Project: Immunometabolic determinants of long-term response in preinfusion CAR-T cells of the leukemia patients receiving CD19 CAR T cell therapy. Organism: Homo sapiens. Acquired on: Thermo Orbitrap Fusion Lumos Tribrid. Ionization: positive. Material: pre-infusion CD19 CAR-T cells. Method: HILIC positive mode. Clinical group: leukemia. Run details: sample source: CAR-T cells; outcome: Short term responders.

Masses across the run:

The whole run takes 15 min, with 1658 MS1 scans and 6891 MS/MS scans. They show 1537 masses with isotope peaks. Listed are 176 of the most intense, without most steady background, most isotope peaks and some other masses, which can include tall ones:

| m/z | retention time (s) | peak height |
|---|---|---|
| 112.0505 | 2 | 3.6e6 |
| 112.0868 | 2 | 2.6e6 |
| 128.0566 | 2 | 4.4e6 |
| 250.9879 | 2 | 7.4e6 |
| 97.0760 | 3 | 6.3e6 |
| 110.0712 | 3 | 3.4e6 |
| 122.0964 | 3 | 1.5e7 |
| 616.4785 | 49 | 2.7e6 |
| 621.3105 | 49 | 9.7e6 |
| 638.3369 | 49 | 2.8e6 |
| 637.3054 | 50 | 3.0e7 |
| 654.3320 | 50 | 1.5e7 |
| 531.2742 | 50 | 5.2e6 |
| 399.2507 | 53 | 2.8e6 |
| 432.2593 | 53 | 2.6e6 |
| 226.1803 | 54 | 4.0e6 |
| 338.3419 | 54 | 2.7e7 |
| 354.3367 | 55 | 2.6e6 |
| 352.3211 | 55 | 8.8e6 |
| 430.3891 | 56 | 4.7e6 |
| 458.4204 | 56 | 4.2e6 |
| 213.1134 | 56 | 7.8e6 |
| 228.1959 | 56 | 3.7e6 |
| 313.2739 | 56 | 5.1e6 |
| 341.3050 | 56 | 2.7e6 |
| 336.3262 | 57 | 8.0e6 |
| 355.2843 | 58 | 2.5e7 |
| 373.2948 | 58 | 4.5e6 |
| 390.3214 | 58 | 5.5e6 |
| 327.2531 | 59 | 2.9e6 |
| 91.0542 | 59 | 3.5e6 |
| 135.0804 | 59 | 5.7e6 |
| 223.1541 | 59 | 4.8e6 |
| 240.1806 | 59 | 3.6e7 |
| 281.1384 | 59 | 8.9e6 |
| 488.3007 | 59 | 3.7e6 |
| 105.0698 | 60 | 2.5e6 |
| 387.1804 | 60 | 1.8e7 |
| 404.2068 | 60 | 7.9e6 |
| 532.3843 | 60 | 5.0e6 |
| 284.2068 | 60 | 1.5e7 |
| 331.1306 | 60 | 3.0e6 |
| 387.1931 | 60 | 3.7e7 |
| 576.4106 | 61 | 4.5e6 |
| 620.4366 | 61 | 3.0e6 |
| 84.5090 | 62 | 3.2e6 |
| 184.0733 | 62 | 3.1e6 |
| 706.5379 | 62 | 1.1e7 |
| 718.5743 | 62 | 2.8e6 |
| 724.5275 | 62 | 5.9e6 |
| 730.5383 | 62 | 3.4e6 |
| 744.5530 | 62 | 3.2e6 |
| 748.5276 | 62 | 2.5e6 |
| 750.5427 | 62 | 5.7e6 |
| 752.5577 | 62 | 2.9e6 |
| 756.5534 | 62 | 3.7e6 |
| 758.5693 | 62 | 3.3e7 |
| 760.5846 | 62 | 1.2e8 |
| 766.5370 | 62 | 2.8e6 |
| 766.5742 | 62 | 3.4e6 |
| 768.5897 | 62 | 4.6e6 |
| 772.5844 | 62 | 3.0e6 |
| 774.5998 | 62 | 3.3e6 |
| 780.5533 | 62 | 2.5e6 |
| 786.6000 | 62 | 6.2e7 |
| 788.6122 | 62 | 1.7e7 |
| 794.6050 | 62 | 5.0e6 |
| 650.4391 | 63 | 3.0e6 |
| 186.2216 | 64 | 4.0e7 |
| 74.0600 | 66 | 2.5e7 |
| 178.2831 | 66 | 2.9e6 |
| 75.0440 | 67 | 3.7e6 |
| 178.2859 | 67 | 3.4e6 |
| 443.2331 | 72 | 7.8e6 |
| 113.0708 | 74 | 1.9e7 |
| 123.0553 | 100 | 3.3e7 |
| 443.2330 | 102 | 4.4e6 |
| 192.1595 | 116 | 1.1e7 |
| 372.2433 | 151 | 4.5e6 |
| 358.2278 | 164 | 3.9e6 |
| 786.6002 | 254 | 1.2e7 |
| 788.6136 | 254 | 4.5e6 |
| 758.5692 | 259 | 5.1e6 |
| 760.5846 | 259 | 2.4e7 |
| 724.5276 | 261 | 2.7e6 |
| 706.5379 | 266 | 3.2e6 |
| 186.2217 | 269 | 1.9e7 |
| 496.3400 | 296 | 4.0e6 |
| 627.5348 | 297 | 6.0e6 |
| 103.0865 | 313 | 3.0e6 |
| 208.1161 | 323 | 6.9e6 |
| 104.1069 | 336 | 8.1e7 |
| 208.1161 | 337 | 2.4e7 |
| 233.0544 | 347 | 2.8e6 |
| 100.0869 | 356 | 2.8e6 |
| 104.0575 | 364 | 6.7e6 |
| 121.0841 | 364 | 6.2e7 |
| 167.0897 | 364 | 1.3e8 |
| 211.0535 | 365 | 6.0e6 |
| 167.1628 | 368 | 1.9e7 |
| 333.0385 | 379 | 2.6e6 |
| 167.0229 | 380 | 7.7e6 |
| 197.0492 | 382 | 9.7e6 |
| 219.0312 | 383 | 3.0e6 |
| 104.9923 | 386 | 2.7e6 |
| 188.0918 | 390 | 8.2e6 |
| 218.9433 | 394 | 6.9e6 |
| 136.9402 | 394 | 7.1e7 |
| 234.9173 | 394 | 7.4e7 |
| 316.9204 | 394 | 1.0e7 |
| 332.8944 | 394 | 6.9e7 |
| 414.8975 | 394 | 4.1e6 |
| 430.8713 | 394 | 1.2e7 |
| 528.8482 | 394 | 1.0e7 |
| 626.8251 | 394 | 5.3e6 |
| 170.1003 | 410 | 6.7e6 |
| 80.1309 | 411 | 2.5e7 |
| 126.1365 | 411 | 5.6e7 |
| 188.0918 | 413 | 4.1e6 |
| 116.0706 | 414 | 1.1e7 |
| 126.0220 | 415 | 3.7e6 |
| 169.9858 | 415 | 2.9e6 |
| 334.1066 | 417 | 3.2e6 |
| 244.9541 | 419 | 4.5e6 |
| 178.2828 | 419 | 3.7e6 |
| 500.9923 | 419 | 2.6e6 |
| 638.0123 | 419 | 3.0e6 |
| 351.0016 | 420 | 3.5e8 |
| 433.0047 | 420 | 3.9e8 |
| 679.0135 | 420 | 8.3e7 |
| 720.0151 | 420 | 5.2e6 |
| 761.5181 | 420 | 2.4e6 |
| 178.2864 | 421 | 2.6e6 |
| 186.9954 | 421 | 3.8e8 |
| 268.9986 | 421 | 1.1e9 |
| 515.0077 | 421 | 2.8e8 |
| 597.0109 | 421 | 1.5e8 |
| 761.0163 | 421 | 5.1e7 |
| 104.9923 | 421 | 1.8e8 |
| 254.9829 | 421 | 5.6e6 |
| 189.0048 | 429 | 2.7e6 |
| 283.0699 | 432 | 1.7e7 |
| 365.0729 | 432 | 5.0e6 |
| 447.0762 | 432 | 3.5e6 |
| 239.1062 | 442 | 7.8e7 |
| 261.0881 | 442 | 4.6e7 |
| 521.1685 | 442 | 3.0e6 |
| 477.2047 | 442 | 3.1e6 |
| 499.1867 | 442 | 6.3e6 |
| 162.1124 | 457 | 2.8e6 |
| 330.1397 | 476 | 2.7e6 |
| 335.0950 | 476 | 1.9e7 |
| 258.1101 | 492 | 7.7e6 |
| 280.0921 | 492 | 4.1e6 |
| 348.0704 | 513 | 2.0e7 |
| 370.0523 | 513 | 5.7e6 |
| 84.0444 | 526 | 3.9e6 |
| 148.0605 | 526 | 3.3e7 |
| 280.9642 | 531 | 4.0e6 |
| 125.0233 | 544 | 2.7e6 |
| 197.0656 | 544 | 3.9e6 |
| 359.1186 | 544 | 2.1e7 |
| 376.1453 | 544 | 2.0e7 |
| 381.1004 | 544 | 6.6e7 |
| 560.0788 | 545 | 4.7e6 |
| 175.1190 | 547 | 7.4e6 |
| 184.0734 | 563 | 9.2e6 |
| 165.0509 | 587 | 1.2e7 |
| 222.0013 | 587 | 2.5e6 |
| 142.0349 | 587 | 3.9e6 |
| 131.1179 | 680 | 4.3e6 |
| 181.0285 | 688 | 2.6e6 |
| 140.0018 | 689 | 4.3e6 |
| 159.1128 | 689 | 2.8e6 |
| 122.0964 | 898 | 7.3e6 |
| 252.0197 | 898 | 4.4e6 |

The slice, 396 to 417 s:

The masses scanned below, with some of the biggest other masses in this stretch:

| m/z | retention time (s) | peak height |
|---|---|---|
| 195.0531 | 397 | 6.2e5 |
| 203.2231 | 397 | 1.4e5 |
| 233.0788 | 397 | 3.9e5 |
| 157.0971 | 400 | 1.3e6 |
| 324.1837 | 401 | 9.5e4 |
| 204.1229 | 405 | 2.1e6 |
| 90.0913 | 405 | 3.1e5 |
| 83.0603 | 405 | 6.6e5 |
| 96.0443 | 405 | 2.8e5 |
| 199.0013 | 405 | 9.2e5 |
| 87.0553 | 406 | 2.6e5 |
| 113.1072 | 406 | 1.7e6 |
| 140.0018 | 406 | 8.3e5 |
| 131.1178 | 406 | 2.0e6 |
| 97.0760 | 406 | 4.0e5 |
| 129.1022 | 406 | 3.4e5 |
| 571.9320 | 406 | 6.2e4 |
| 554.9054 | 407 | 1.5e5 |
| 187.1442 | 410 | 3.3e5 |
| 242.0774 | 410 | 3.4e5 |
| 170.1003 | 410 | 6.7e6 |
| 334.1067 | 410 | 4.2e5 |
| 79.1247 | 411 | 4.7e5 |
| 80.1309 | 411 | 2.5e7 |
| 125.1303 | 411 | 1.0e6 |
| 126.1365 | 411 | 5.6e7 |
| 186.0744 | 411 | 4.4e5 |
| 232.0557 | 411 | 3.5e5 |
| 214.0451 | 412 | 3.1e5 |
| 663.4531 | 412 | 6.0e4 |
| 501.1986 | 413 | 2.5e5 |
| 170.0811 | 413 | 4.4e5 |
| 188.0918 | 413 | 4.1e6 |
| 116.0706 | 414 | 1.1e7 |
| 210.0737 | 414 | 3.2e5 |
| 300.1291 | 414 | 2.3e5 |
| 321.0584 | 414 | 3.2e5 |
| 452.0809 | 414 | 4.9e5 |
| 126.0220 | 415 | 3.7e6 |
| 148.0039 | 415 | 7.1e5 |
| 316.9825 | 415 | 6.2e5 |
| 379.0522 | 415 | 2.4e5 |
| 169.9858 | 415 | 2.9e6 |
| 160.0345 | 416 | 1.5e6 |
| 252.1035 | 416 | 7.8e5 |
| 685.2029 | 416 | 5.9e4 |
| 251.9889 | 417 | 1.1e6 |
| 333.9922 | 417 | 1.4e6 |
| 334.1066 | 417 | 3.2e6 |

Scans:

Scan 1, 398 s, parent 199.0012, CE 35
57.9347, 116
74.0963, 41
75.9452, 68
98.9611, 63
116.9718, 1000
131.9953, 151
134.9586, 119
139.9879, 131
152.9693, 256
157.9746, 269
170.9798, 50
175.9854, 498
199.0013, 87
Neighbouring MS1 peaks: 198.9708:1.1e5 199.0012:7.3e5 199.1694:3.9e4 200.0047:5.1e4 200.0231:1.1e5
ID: Likely inorganic or metal-containing ion. Confidence 0.80.

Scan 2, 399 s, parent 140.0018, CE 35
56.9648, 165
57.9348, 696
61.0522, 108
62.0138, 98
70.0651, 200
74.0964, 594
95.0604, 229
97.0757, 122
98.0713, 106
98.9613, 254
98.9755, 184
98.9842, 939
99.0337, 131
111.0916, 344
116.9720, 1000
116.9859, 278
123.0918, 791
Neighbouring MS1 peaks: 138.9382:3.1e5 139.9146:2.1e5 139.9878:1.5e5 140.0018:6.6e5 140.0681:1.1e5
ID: Likely inorganic or metal-containing ion. A better scan would help confirm this. Confidence 0.78.

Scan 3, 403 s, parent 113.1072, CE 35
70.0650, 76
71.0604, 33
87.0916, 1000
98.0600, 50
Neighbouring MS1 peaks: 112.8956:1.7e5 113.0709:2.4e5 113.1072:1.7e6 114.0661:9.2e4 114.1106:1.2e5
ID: Composition C6H13N2+; not identified further. Possibly formed in the source. Confidence 1.00.
Peaks:
- 70.0650 = C4H8N+ loss of C2H5N
- 87.0916 = C4H11N2+ loss of C2H2

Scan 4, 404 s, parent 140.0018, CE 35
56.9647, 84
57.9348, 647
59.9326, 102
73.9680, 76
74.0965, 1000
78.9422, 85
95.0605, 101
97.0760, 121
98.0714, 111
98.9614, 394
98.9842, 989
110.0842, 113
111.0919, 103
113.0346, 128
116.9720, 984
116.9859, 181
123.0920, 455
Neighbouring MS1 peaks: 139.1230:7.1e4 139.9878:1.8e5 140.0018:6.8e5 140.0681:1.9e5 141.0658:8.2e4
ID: Likely inorganic or metal-containing ion. Confidence 0.80.

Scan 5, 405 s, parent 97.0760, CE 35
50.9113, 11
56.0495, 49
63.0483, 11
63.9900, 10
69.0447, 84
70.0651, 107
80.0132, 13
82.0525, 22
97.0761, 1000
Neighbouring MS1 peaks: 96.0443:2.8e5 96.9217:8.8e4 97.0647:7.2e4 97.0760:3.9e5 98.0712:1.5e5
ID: Composition C5H9N2+; not identified further. Confidence 1.00.
Peaks:
- 56.0495 = C3H6N+ loss of C2H3N
- 69.0447 = C3H5N2+ loss of C2H4
- 70.0651 = C4H8N+ loss of HCN
- 97.0761 = C5H9N2+ precursor

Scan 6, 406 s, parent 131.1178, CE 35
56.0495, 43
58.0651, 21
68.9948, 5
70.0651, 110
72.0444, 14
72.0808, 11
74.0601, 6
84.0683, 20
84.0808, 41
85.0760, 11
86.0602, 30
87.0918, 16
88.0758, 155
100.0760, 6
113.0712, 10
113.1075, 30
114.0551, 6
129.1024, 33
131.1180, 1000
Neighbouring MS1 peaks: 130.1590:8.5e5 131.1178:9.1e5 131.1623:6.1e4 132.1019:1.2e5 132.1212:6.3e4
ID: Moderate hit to 1-Piperazineethanol, OCCN1CCNCC1; C6H14N2O as [M+H]+. The formula is firmer than the structure.
Peaks:
- 56.0495 = C3H6N+ loss of C3H9NO
- 58.0651 = C3H8N+ loss of C3H7NO
- 70.0651 = C4H8N+ loss of C2H7NO
- 84.0808 = C5H10N+ loss of CH5NO
- 88.0758 = C4H10NO+ loss of C2H5N
- 113.1075 = C6H13N2+ loss of H2O
- 131.1180 = C6H15N2O+ precursor

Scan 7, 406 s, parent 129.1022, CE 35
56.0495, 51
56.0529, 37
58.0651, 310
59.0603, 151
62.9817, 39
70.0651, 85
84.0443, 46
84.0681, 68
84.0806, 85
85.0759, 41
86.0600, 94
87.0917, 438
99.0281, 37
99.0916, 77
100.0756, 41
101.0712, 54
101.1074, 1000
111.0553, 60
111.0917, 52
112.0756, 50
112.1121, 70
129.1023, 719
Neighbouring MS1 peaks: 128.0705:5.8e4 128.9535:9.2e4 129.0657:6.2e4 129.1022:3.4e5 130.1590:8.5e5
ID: Likely formula C6H12N2O ([M+H]+, ion C6H13N2O+). Confidence 0.98.
Peaks:
- 56.0495 = C3H6N+ loss of C3H7NO
- 58.0651 = C3H8N+ loss of C3H5NO
- 59.0603 = C2H7N2+ loss of C4H6O
- 70.0651 = C4H8N+ loss of C2H5NO
- 84.0443 = C4H6NO+ loss of C2H7N
- 84.0806 = C5H10N+ loss of CH3NO
- 85.0759 = C4H9N2+ loss of C2H4O
- 86.0600 = C4H8NO+ loss of C2H5N
- 87.0917 = C4H11N2+ loss of C2H2O
- 99.0916 = C5H11N2+ loss of CH2O
- 100.0756 = C5H10NO+ loss of CH3N
- 101.0712 = C4H9N2O+ loss of C2H4
- 101.1074 = C5H13N2+ loss of CO
- 111.0917 = C6H11N2+ loss of H2O
- 112.0756 = C6H10NO+ loss of NH3
- 129.1023 = C6H13N2O+ precursor
Chance of each structure for C6H12N2O [M+H]+:
- 4-methylpiperazine-1-carbaldehyde, CN1CCN(C=O)CC1: 0.35
- 1-Acetylpiperazine, CC(=O)N1CCNCC1: 0.04
- other: 0.61

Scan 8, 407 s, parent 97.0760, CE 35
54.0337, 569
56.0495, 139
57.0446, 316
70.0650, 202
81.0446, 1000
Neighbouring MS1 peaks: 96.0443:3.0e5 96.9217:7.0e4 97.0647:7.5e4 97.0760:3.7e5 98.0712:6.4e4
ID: Composition C5H9N2+; not identified further. Confidence 0.97.
Peaks:
- 54.0337 = C3H4N+ loss of C2H5N
- 56.0495 = C3H6N+ loss of C2H3N
- 57.0446 = C2H5N2+ loss of C3H4
- 70.0650 = C4H8N+ loss of HCN
- 81.0446 = C4H5N2+ loss of CH4

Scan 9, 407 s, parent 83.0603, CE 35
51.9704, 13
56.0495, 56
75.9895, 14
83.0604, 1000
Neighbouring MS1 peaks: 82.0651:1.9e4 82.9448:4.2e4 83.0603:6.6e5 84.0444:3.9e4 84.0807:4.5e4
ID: Likely formula C4H6N2 ([M+H]+, ion C4H7N2+). Confidence 0.89.
Peaks:
- 56.0495 = C3H6N+ loss of HCN
- 83.0604 = C4H7N2+ precursor
Chance of each structure for C4H6N2 [M+H]+:
- Fomepizole, Cc1cn[nH]c1: 0.41
- 1-Methylimidazole, Cn1ccnc1: 0.14
- 4-methylimidazole, Cc1cnc[nH]1: 0.05
- other: 0.40

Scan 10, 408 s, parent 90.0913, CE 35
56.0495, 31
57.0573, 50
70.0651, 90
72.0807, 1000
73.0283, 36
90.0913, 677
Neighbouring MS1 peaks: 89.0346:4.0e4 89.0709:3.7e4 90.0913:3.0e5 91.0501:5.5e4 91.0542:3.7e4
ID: [M+H]+ of C4H11NO; a weak lead is Dimethylethanolamine, CN(C)CCO or something close to it. Confidence 0.52.
Peaks:
- 72.0807 = C4H10N+ loss of H2O
- 90.0913 = C4H12NO+ precursor
Chance of each structure for C4H11NO [M+H]+:
- Dimethylethanolamine, CN(C)CCO: 0.45
- other: 0.55

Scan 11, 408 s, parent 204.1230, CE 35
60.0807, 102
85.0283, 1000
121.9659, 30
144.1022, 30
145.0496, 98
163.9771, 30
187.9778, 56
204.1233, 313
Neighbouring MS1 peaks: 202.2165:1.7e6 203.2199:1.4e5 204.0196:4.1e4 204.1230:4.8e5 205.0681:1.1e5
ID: Composition C9H18NO4+; not identified further. Confidence 1.00. Likely class: Carboxylic acids and derivatives.
Peaks:
- 60.0807 = C3H10N+
- 85.0283 = C4H5O2+
- 145.0496 = C6H9O4+ loss of C3H9N
- 204.1233 = C9H18NO4+ precursor

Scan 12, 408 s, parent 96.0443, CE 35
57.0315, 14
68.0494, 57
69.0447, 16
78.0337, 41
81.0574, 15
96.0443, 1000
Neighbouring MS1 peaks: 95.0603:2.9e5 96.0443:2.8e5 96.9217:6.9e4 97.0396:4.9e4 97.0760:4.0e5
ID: Likely formula C5H5NO ([M+H]+, ion C5H6NO+). A better scan would help confirm this. Confidence 0.93.
Peaks:
- 68.0494 = C4H6N+ loss of CO
- 78.0337 = C5H4N+ loss of H2O
- 96.0443 = C5H6NO+ precursor
Chance of each structure for C5H5NO [M+H]+:
- 3-hydroxypyridine, Oc1cccnc1: 0.21
- 4-Pyridinol, O=c1cc[nH]cc1: 0.05
- 2-Pyridone, O=c1cccc[nH]1: 0.03
- other: 0.71

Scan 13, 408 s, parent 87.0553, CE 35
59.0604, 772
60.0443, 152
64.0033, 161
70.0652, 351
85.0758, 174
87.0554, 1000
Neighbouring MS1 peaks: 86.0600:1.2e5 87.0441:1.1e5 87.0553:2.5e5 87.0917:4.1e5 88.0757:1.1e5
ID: Likely formula C3H6N2O ([M+H]+, ion C3H7N2O+). Confidence 0.91. Likely class: Carboxylic acids and derivatives.
Peaks:
- 59.0604 = C2H7N2+ loss of CO
- 60.0443 = C2H6NO+ loss of HCN
- 87.0554 = C3H7N2O+ precursor

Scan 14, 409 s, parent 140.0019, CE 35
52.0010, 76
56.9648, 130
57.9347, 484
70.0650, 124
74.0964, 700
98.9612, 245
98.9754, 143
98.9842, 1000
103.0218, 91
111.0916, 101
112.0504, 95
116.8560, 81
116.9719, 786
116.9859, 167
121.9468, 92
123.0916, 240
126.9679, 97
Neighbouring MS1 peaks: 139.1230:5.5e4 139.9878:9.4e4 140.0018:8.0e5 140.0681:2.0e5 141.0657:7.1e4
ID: Likely inorganic or metal-containing ion. Confidence 0.80.

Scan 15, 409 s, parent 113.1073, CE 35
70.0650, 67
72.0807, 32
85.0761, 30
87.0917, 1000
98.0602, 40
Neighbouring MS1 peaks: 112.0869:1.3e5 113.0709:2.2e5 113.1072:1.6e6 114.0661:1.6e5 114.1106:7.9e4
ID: Composition C6H13N2+; not identified further. Confidence 1.00.
Peaks:
- 70.0650 = C4H8N+ loss of C2H5N
- 87.0917 = C4H11N2+ loss of C2H2

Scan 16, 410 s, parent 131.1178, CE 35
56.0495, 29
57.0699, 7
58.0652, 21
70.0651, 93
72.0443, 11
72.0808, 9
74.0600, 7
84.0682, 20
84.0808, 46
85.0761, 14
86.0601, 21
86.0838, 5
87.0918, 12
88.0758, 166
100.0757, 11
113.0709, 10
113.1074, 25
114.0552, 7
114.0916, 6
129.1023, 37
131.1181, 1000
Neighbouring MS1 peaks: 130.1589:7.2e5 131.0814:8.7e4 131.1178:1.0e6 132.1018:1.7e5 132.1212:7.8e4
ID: [M+H]+ of C6H14N2O. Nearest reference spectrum 1-Piperazineethanol, OCCN1CCNCC1; the fit is partial, so an isomer is as likely.
Peaks:
- 56.0495 = C3H6N+ loss of C3H9NO
- 58.0652 = C3H8N+ loss of C3H7NO
- 70.0651 = C4H8N+ loss of C2H7NO
- 84.0808 = C5H10N+ loss of CH5NO
- 88.0758 = C4H10NO+ loss of C2H5N
- 113.1074 = C6H13N2+ loss of H2O
- 131.1181 = C6H15N2O+ precursor

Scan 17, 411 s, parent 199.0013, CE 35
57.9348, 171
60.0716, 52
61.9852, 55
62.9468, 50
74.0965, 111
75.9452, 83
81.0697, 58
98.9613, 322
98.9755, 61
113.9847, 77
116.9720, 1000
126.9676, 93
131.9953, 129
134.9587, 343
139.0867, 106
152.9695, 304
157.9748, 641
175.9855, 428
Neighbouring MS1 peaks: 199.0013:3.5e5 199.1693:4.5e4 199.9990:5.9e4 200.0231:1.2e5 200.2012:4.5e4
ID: Likely inorganic or metal-containing ion. Confidence 0.80.

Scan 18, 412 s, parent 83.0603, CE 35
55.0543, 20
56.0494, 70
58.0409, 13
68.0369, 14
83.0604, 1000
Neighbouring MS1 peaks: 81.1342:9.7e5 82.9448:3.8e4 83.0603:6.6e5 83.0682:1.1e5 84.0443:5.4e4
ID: Likely formula C4H6N2 ([M+H]+, ion C4H7N2+). Confidence 0.83.
Peaks:
- 56.0494 = C3H6N+ loss of HCN
- 83.0604 = C4H7N2+ precursor
Chance of each structure for C4H6N2 [M+H]+:
- Fomepizole, Cc1cn[nH]c1: 0.37
- 1-Methylimidazole, Cn1ccnc1: 0.24
- 4-methylimidazole, Cc1cnc[nH]1: 0.17
- other: 0.22

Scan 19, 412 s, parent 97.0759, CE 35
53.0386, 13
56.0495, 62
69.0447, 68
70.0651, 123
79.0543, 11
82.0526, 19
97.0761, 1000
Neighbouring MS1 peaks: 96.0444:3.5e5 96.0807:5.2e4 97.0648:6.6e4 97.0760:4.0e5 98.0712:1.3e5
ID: Composition C5H9N2+; not identified further. Confidence 1.00.
Peaks:
- 53.0386 = C4H5+ loss of CH4N2
- 56.0495 = C3H6N+ loss of C2H3N
- 69.0447 = C3H5N2+ loss of C2H4
- 70.0651 = C4H8N+ loss of HCN
- 97.0761 = C5H9N2+ precursor

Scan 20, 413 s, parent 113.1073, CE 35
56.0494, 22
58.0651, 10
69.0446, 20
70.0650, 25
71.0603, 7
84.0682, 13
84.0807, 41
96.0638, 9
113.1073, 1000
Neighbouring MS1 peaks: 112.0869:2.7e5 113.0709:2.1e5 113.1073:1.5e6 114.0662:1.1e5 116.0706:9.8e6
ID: [M+H]+ of 1,4-Diazabicyclo[2.2.2]octane (C6H12N2); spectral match. C1CN2CCN1CC2. Class: Organoheterocyclic compounds / Diazinanes.
Peaks:
- 56.0494 = C3H6N+ loss of C3H7N
- 58.0651 = C3H8N+ loss of C3H5N
- 70.0650 = C4H8N+ loss of C2H5N
- 84.0807 = C5H10N+ loss of CH3N
- 113.1073 = C6H13N2+ precursor

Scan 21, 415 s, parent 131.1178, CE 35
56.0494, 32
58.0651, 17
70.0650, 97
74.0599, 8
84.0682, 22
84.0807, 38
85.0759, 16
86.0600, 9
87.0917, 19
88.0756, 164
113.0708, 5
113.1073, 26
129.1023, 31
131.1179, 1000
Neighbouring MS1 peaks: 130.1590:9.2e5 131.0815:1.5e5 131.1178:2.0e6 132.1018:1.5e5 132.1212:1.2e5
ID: [M+H]+ of C6H14N2O. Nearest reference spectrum 1-Piperazineethanol, OCCN1CCNCC1; the fit is partial, so an isomer is as likely.
Peaks:
- 56.0494 = C3H6N+ loss of C3H9NO
- 58.0651 = C3H8N+ loss of C3H7NO
- 70.0650 = C4H8N+ loss of C2H7NO
- 84.0807 = C5H10N+ loss of CH5NO
- 88.0756 = C4H10NO+ loss of C2H5N
- 113.1073 = C6H13N2+ loss of H2O
- 131.1179 = C6H15N2O+ precursor

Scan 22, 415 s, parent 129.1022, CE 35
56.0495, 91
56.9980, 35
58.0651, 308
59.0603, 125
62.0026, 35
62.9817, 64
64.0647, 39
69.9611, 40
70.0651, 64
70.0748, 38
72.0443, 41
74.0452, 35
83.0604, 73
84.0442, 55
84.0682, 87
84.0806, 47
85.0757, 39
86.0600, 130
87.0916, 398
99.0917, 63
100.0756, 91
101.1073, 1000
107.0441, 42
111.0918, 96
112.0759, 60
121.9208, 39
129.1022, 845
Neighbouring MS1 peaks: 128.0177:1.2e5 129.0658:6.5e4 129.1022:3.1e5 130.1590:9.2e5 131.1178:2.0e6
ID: Likely formula C6H12N2O ([M+H]+, ion C6H13N2O+). Confidence 0.97.
Peaks:
- 56.0495 = C3H6N+ loss of C3H7NO
- 58.0651 = C3H8N+ loss of C3H5NO
- 59.0603 = C2H7N2+ loss of C4H6O
- 70.0651 = C4H8N+ loss of C2H5NO
- 72.0443 = C3H6NO+ loss of C3H7N
- 83.0604 = C4H7N2+ loss of C2H6O
- 84.0442 = C4H6NO+ loss of C2H7N
- 84.0806 = C5H10N+ loss of CH3NO
- 86.0600 = C4H8NO+ loss of C2H5N
- 87.0916 = C4H11N2+ loss of C2H2O
- 99.0917 = C5H11N2+ loss of CH2O
- 100.0756 = C5H10NO+ loss of CH3N
- 101.1073 = C5H13N2+ loss of CO
- 111.0918 = C6H11N2+ loss of H2O
- 112.0759 = C6H10NO+ loss of NH3
- 129.1022 = C6H13N2O+ precursor
Chance of each structure for C6H12N2O [M+H]+:
- 4-methylpiperazine-1-carbaldehyde, CN1CCN(C=O)CC1: 0.35
- 1-Acetylpiperazine, CC(=O)N1CCNCC1: 0.04
- other: 0.61

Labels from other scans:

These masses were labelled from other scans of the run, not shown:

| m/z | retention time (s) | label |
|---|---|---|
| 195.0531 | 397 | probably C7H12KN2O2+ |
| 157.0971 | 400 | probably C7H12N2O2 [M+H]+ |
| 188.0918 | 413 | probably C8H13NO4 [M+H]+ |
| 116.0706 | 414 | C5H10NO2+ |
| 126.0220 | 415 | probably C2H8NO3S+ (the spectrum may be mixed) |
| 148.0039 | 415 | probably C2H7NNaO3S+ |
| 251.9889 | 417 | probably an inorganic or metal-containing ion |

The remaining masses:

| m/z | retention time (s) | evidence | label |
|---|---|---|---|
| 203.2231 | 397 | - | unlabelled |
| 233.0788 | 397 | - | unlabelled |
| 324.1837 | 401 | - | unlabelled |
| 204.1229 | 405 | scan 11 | C9H18NO4+ |
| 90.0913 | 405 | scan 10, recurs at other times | tentatively Dimethylethanolamine or an isomer, C4H11NO [M+H]+ (perhaps background, or a peak's tail) |
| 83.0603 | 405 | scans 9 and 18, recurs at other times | probably C4H6N2 [M+H]+ (perhaps background, or a peak's tail) |
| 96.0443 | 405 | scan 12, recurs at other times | probably C5H5NO [M+H]+ (perhaps background, or a peak's tail) |
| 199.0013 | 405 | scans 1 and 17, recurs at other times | probably an inorganic or metal-containing ion (perhaps background, or a peak's tail) |
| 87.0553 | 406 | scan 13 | probably C3H6N2O [M+H]+ |
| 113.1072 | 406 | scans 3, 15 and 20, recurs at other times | putatively 1,4-Diazabicyclo[2.2.2]octane, C6H12N2 [M+H]+, usually a lab contaminant (perhaps background, or a peak's tail) |
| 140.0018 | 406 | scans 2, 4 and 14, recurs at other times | probably an inorganic or metal-containing ion (perhaps background, or a peak's tail) |
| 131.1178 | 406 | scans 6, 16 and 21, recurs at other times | tentatively 1-Piperazineethanol or an isomer, C6H14N2O [M+H]+, usually a lab contaminant (perhaps background, or a peak's tail) |
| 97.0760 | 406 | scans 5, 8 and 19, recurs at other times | C5H9N2+ (perhaps background, or a peak's tail) |
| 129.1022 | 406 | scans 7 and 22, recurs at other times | probably C6H12N2O [M+H]+ (perhaps background, or a peak's tail) |
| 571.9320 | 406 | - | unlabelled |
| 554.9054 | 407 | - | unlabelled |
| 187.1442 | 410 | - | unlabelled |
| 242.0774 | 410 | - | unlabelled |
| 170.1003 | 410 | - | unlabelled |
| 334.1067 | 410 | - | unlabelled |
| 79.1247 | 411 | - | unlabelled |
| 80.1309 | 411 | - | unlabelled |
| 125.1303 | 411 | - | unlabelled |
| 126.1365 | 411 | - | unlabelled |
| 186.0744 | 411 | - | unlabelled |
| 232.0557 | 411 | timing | probably [M+2Na-H]+ of the molecule that gives 188.0918 (C8H13NO4) |
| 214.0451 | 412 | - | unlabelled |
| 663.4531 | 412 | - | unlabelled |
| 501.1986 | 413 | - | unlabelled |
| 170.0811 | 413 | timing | probably [M+H-H2O]+ of the molecule that gives 188.0918 (C8H13NO4) |
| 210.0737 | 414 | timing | probably [M+Na]+ of the molecule that gives 188.0918 (C8H13NO4) |
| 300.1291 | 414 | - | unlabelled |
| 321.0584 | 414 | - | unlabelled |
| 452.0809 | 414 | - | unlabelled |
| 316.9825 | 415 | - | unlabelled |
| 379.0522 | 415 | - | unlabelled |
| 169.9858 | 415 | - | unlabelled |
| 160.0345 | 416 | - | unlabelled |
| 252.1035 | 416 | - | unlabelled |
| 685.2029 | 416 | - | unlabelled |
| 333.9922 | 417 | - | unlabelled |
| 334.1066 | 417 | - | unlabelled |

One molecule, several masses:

- At 413 s, 4 masses probably come from one molecule, C8H13NO4: 188.0918 [M+H]+, 210.0737 [M+Na]+, 170.0811 [M+H-H2O]+ and 232.0557 [M+2Na-H]+.